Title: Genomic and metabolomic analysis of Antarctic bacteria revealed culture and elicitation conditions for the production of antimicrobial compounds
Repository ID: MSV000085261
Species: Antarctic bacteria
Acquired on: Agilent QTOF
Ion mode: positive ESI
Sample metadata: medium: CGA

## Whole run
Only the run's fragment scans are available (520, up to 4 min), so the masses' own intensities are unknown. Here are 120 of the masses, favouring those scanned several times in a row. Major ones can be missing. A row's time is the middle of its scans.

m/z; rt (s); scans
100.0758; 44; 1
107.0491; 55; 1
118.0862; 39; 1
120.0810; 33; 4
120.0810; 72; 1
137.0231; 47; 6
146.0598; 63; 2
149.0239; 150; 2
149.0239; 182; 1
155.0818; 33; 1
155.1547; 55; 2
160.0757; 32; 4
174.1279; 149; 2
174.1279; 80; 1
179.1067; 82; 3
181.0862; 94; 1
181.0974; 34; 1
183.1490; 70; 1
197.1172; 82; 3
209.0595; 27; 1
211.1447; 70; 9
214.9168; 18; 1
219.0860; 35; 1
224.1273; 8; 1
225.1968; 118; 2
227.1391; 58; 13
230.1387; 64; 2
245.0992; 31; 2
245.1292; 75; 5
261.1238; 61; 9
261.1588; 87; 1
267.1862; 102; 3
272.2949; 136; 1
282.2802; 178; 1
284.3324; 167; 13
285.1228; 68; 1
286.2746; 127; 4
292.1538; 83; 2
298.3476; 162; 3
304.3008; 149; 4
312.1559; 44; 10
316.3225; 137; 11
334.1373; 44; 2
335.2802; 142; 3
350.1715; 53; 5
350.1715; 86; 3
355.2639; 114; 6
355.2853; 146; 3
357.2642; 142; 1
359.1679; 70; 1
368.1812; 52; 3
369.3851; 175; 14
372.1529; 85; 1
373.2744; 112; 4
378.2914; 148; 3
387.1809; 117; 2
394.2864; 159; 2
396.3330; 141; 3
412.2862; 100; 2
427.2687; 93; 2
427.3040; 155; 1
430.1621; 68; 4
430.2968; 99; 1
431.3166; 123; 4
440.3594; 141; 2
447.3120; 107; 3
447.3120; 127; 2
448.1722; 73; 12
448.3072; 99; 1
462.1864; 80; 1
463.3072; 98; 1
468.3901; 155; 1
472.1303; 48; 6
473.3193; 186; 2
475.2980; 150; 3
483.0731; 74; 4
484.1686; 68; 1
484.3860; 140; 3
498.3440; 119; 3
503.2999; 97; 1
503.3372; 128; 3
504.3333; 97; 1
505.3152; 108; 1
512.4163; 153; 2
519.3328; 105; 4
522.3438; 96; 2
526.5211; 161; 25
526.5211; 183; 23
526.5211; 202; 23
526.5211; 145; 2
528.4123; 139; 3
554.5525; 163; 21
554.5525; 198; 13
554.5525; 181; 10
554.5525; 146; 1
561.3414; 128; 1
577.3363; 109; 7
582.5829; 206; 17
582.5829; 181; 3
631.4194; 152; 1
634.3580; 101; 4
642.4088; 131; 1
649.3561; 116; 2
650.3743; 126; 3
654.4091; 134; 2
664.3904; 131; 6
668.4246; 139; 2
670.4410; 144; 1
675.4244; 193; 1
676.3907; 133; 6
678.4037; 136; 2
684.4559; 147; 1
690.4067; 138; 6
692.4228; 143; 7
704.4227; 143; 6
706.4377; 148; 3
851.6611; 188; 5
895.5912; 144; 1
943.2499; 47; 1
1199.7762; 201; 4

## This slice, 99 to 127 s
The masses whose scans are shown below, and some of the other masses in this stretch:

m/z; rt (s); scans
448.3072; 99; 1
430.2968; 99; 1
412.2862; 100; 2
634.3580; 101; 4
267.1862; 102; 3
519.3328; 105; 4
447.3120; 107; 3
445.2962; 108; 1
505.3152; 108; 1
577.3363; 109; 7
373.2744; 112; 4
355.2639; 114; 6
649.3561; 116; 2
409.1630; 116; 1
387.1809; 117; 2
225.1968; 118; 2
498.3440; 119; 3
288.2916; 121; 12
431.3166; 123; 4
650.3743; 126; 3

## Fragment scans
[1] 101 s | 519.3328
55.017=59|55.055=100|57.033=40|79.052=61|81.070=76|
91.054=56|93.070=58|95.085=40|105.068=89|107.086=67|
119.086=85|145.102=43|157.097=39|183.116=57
Small ions: 119.086 C9H11+, 107.086 C8H11+, 81.070 C6H9+, 55.055 C4H7+, 55.017 C3H3O+.

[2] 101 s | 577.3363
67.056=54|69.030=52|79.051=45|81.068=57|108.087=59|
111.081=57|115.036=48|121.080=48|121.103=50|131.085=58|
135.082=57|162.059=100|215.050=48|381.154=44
Small ions: 111.081 C7H11O+.

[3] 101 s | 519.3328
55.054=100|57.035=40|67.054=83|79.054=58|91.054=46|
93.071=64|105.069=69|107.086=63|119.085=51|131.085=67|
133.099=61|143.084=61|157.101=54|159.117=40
Small ions: 157.101 C12H13+, 107.086 C8H11+, 93.071 C7H9+, 67.054 C5H7+, 55.054 C4H7+.

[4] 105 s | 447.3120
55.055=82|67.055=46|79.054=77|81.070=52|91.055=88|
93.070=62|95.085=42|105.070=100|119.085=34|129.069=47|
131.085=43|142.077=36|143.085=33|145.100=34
Assigned product ions: 105.070 C8H9+, 91.055 C7H7+, 55.055 C4H7+. Ion C27H43O5+, likely [M+H]+ of C27H42O5; structure open.

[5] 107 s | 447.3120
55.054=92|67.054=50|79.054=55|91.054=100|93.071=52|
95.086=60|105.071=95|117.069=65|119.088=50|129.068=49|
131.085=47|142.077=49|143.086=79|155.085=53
Ion C27H43O5+, likely [M+H]+ of C27H42O5; structure open. Likely class: Steroids and steroid derivatives.

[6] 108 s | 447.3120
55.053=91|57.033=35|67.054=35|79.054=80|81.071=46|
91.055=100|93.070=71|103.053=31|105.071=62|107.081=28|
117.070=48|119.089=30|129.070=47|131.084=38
Formula candidates: C24H47O5S+ 0.29. Small ions: 129.070 C10H9+, 117.070 C9H9+, 93.070 C7H9+, 67.054 C5H7+, 55.053 C4H7+.

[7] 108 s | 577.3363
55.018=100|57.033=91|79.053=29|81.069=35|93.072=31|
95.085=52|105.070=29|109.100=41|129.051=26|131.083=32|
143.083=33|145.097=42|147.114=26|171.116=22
Ion formula probably C32H49O9+.

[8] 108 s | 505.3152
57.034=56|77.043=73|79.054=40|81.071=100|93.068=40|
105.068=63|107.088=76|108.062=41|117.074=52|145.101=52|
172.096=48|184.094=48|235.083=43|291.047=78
Ion formula probably C29H45O7+. Much of the strong signal is not assigned to this ion.

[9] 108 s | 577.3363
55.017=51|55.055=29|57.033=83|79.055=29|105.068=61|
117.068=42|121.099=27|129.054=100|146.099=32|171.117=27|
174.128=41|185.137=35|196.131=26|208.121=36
Small ions: 174.128 C12H16N+, 79.055 C6H7+, 57.033 C3H5O+, 55.055 C4H7+, 55.017 C3H3O+.

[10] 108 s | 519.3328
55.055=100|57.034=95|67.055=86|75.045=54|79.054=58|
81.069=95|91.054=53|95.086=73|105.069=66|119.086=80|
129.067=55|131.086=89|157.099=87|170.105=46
Small ions: 131.086 C10H11+, 119.086 C9H11+, 67.055 C5H7+, 57.034 C3H5O+, 55.055 C4H7+.

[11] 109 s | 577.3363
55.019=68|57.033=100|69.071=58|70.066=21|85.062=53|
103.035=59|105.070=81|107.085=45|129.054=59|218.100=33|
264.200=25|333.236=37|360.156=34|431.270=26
Small ions: 107.085 C8H11+, 105.070 C8H9+, 69.071 C5H9+, 57.033 C3H5O+, 55.019 C3H3O+.

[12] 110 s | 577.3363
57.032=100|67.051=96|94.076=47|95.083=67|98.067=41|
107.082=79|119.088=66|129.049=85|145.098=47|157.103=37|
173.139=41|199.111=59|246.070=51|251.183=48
Small ions: 57.032 C3H5O+.

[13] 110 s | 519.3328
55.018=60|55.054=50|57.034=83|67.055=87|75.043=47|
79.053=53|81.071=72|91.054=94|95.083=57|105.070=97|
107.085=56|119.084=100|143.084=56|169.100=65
Small ions: 105.070 C8H9+, 81.071 C6H9+, 67.055 C5H7+, 57.034 C3H5O+, 55.018 C3H3O+.

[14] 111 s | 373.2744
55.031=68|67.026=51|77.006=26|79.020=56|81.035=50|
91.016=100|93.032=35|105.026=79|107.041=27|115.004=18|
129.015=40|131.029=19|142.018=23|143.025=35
The ion is C24H37O3+. This scan alone may not settle the call. Much of the strong signal is not assigned to this ion.

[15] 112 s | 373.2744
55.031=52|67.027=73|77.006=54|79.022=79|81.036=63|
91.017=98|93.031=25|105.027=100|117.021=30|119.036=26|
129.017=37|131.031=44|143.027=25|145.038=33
The ion is C24H37O3+. This scan alone may not settle the call. Much of the strong signal is not assigned to this ion.

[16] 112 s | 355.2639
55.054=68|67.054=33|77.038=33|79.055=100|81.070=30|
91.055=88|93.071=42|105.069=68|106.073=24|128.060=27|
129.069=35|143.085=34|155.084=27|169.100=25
Formula candidates: C21H39O2S+ 0.65; C24H35O2+ 0.32. Assuming C21H39O2S+: fragment formulas: 105.069 C8H9+, 91.055 C7H7+, 79.055 C6H7+, 55.054 C4H7+.

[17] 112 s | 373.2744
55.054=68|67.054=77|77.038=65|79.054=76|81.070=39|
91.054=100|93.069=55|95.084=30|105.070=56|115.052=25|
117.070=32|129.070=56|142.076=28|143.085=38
Fragment formulas: 105.070 C8H9+, 91.054 C7H7+, 79.054 C6H7+, 77.038 C6H5+, 67.054 C5H7+, 55.054 C4H7+. Ion C24H37O3+, likely [M+H]+ of C24H36O3; structure open. Likely class: Steroids and steroid derivatives.

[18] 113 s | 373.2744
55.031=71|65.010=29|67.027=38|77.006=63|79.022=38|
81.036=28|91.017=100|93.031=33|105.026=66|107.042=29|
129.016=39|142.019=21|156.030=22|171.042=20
The ion is C24H37O3+. This scan alone may not settle the call. Much of the strong signal is not assigned to this ion.

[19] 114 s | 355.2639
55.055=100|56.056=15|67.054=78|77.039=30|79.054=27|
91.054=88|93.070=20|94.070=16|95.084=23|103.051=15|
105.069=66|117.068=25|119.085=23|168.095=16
Comes out with scan 17, and together they fit one molecule, C24H36O3, as [M+H]+ there and [M+H-H2O]+ here. The ion is then C24H35O2+.

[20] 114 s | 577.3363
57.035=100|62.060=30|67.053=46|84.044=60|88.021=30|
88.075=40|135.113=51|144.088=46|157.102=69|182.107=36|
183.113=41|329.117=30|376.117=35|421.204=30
Small ions: 88.075 C4H10NO+, 84.044 C4H6NO+, 62.060 C2H8NO+, 57.035 C3H5O+. Commonly read as 84.044 (glutamate or glutamine fragment), though other structures fit.

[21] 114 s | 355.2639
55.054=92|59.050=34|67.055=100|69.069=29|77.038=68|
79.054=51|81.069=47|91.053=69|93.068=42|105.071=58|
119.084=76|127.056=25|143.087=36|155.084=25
Comes out with scan 17, and together they fit one molecule, C24H36O3, as [M+H]+ there and [M+H-H2O]+ here. So this ion is probably C24H35O2+.

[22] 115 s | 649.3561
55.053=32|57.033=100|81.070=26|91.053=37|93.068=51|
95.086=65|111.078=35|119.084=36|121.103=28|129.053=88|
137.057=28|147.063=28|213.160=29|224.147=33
Small ions: 95.086 C7H11+, 81.070 C6H9+, 57.033 C3H5O+, 55.053 C4H7+.

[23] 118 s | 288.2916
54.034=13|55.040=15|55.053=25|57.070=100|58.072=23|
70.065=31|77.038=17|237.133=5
Assigned ions: 70.065 C4H8N+, 57.070 C4H9+, 55.053 C4H7+, 54.034 C3H4N+. Ion formula probably C17H38NO2+.
Possible structures for C17H34O2 [M+NH4]+ (probability):
14% Isopropyl myristate, CCCCCCCCCCCCCC(=O)OC(C)C
6% 7-Methyloctyl octanoate, CCCCCCCC(=O)OCCCCCCC(C)C
5% Nonyl octanoate, CCCCCCCCCOC(=O)CCCCCCC
5% octyl 7-methyloctanoate, CCCCCCCCOC(=O)CCCCCC(C)C
70% not listed

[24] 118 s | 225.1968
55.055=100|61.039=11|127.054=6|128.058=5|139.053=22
[M+H]+ of C13H24N2O; probably Dicyclohexylurea, O=C(NC1CCCCC1)NC1CCCCC1 or a near isomer.
Possible structures for C13H24N2O [M+H]+ (probability):
49% Dicyclohexylurea, O=C(NC1CCCCC1)NC1CCCCC1
51% not listed

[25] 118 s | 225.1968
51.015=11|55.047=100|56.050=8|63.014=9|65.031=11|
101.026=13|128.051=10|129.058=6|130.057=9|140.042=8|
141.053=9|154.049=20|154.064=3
The ion is C13H25N2O+. This scan alone may not settle the call. Much of the strong signal is not assigned to this ion.

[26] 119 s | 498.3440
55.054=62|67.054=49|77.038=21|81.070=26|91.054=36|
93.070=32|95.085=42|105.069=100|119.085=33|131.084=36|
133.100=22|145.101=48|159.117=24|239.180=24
Assigned ions: 145.101 C11H13+, 105.069 C8H9+, 67.054 C5H7+, 55.054 C4H7+. Ion formula probably C27H48NO7+.

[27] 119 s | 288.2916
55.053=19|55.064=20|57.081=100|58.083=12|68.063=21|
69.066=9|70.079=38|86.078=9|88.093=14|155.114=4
Ion formula probably C17H38NO2+. This scan alone may not settle the call. Much of the strong signal is not assigned to this ion.

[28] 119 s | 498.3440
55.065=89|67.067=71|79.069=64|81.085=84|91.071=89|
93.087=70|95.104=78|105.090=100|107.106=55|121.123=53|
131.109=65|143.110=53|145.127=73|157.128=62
Ion formula probably C27H48NO7+. This scan alone may not settle the call. Much of the strong signal is not assigned to this ion.

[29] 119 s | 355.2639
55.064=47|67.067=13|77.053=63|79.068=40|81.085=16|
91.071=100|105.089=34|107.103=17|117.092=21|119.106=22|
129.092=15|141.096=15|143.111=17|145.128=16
Elutes with scan 17, and the two masses fit one molecule, C24H36O3, as [M+H]+ there and [M+H-H2O]+ here. From this scan alone: Small ions: 129.092 C7H13O2+, 119.106 C6H15O2+, 117.092 C6H13O2+.

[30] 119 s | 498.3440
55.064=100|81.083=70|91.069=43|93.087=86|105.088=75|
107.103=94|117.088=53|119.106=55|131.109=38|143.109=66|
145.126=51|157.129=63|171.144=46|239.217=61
Ion formula probably C27H48NO7+. This scan alone may not settle the call. Much of the strong signal is not assigned to this ion.

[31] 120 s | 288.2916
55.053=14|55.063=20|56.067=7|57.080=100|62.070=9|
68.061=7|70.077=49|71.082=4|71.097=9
Ion formula probably C17H38NO2+. This scan alone may not settle the call. Much of the strong signal is not assigned to this ion.

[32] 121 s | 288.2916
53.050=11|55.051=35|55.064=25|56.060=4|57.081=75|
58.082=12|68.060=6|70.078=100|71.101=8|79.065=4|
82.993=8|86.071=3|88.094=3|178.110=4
Ion formula probably C17H38NO2+. This scan alone may not settle the call. Much of the strong signal is not assigned to this ion.

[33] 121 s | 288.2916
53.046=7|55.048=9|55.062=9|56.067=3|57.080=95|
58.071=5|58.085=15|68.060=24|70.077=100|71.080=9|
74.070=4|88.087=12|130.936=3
Ion formula probably C17H38NO2+. This scan alone may not settle the call. Much of the strong signal is not assigned to this ion.

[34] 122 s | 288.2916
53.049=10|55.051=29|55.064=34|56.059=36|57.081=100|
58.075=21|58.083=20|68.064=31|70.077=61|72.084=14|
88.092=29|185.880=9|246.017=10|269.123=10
Ion formula probably C17H38NO2+. This scan alone may not settle the call. Much of the strong signal is not assigned to this ion.

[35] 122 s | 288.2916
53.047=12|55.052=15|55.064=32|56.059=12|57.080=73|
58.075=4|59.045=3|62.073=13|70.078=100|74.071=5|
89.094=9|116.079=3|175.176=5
Ion formula probably C17H38NO2+. This scan alone may not settle the call. Much of the strong signal is not assigned to this ion.

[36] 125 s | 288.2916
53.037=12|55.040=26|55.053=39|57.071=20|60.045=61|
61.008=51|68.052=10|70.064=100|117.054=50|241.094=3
The ion is C17H38NO2+. This scan alone may not settle the call.

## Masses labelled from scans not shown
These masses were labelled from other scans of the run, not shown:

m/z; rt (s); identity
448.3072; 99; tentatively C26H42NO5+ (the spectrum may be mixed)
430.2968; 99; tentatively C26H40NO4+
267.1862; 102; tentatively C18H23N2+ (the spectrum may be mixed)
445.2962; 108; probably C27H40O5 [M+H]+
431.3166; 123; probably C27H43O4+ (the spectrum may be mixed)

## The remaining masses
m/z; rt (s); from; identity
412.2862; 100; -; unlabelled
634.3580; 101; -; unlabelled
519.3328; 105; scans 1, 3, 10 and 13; unlabelled
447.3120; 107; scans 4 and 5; probably C27H42O5 [M+H]+
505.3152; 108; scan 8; tentatively C29H45O7+ (the spectrum may be mixed)
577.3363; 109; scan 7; tentatively C32H49O9+
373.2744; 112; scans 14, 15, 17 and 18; probably C24H36O3 [M+H]+
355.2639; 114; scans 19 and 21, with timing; probably [M+H-H2O]+ of the molecule that gives 373.2744 (C24H36O3)
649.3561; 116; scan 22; unlabelled
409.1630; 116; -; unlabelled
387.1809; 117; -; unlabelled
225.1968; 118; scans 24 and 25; likely Dicyclohexylurea or an isomer, C13H24N2O [M+H]+, usually a lab contaminant
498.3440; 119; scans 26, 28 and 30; tentatively C27H48NO7+
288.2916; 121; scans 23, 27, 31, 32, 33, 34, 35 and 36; tentatively C17H38NO2+
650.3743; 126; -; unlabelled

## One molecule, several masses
- At 112 s, 2 masses probably come from one molecule, C24H36O3: 373.2744 [M+H]+ and 355.2639 [M+H-H2O]+.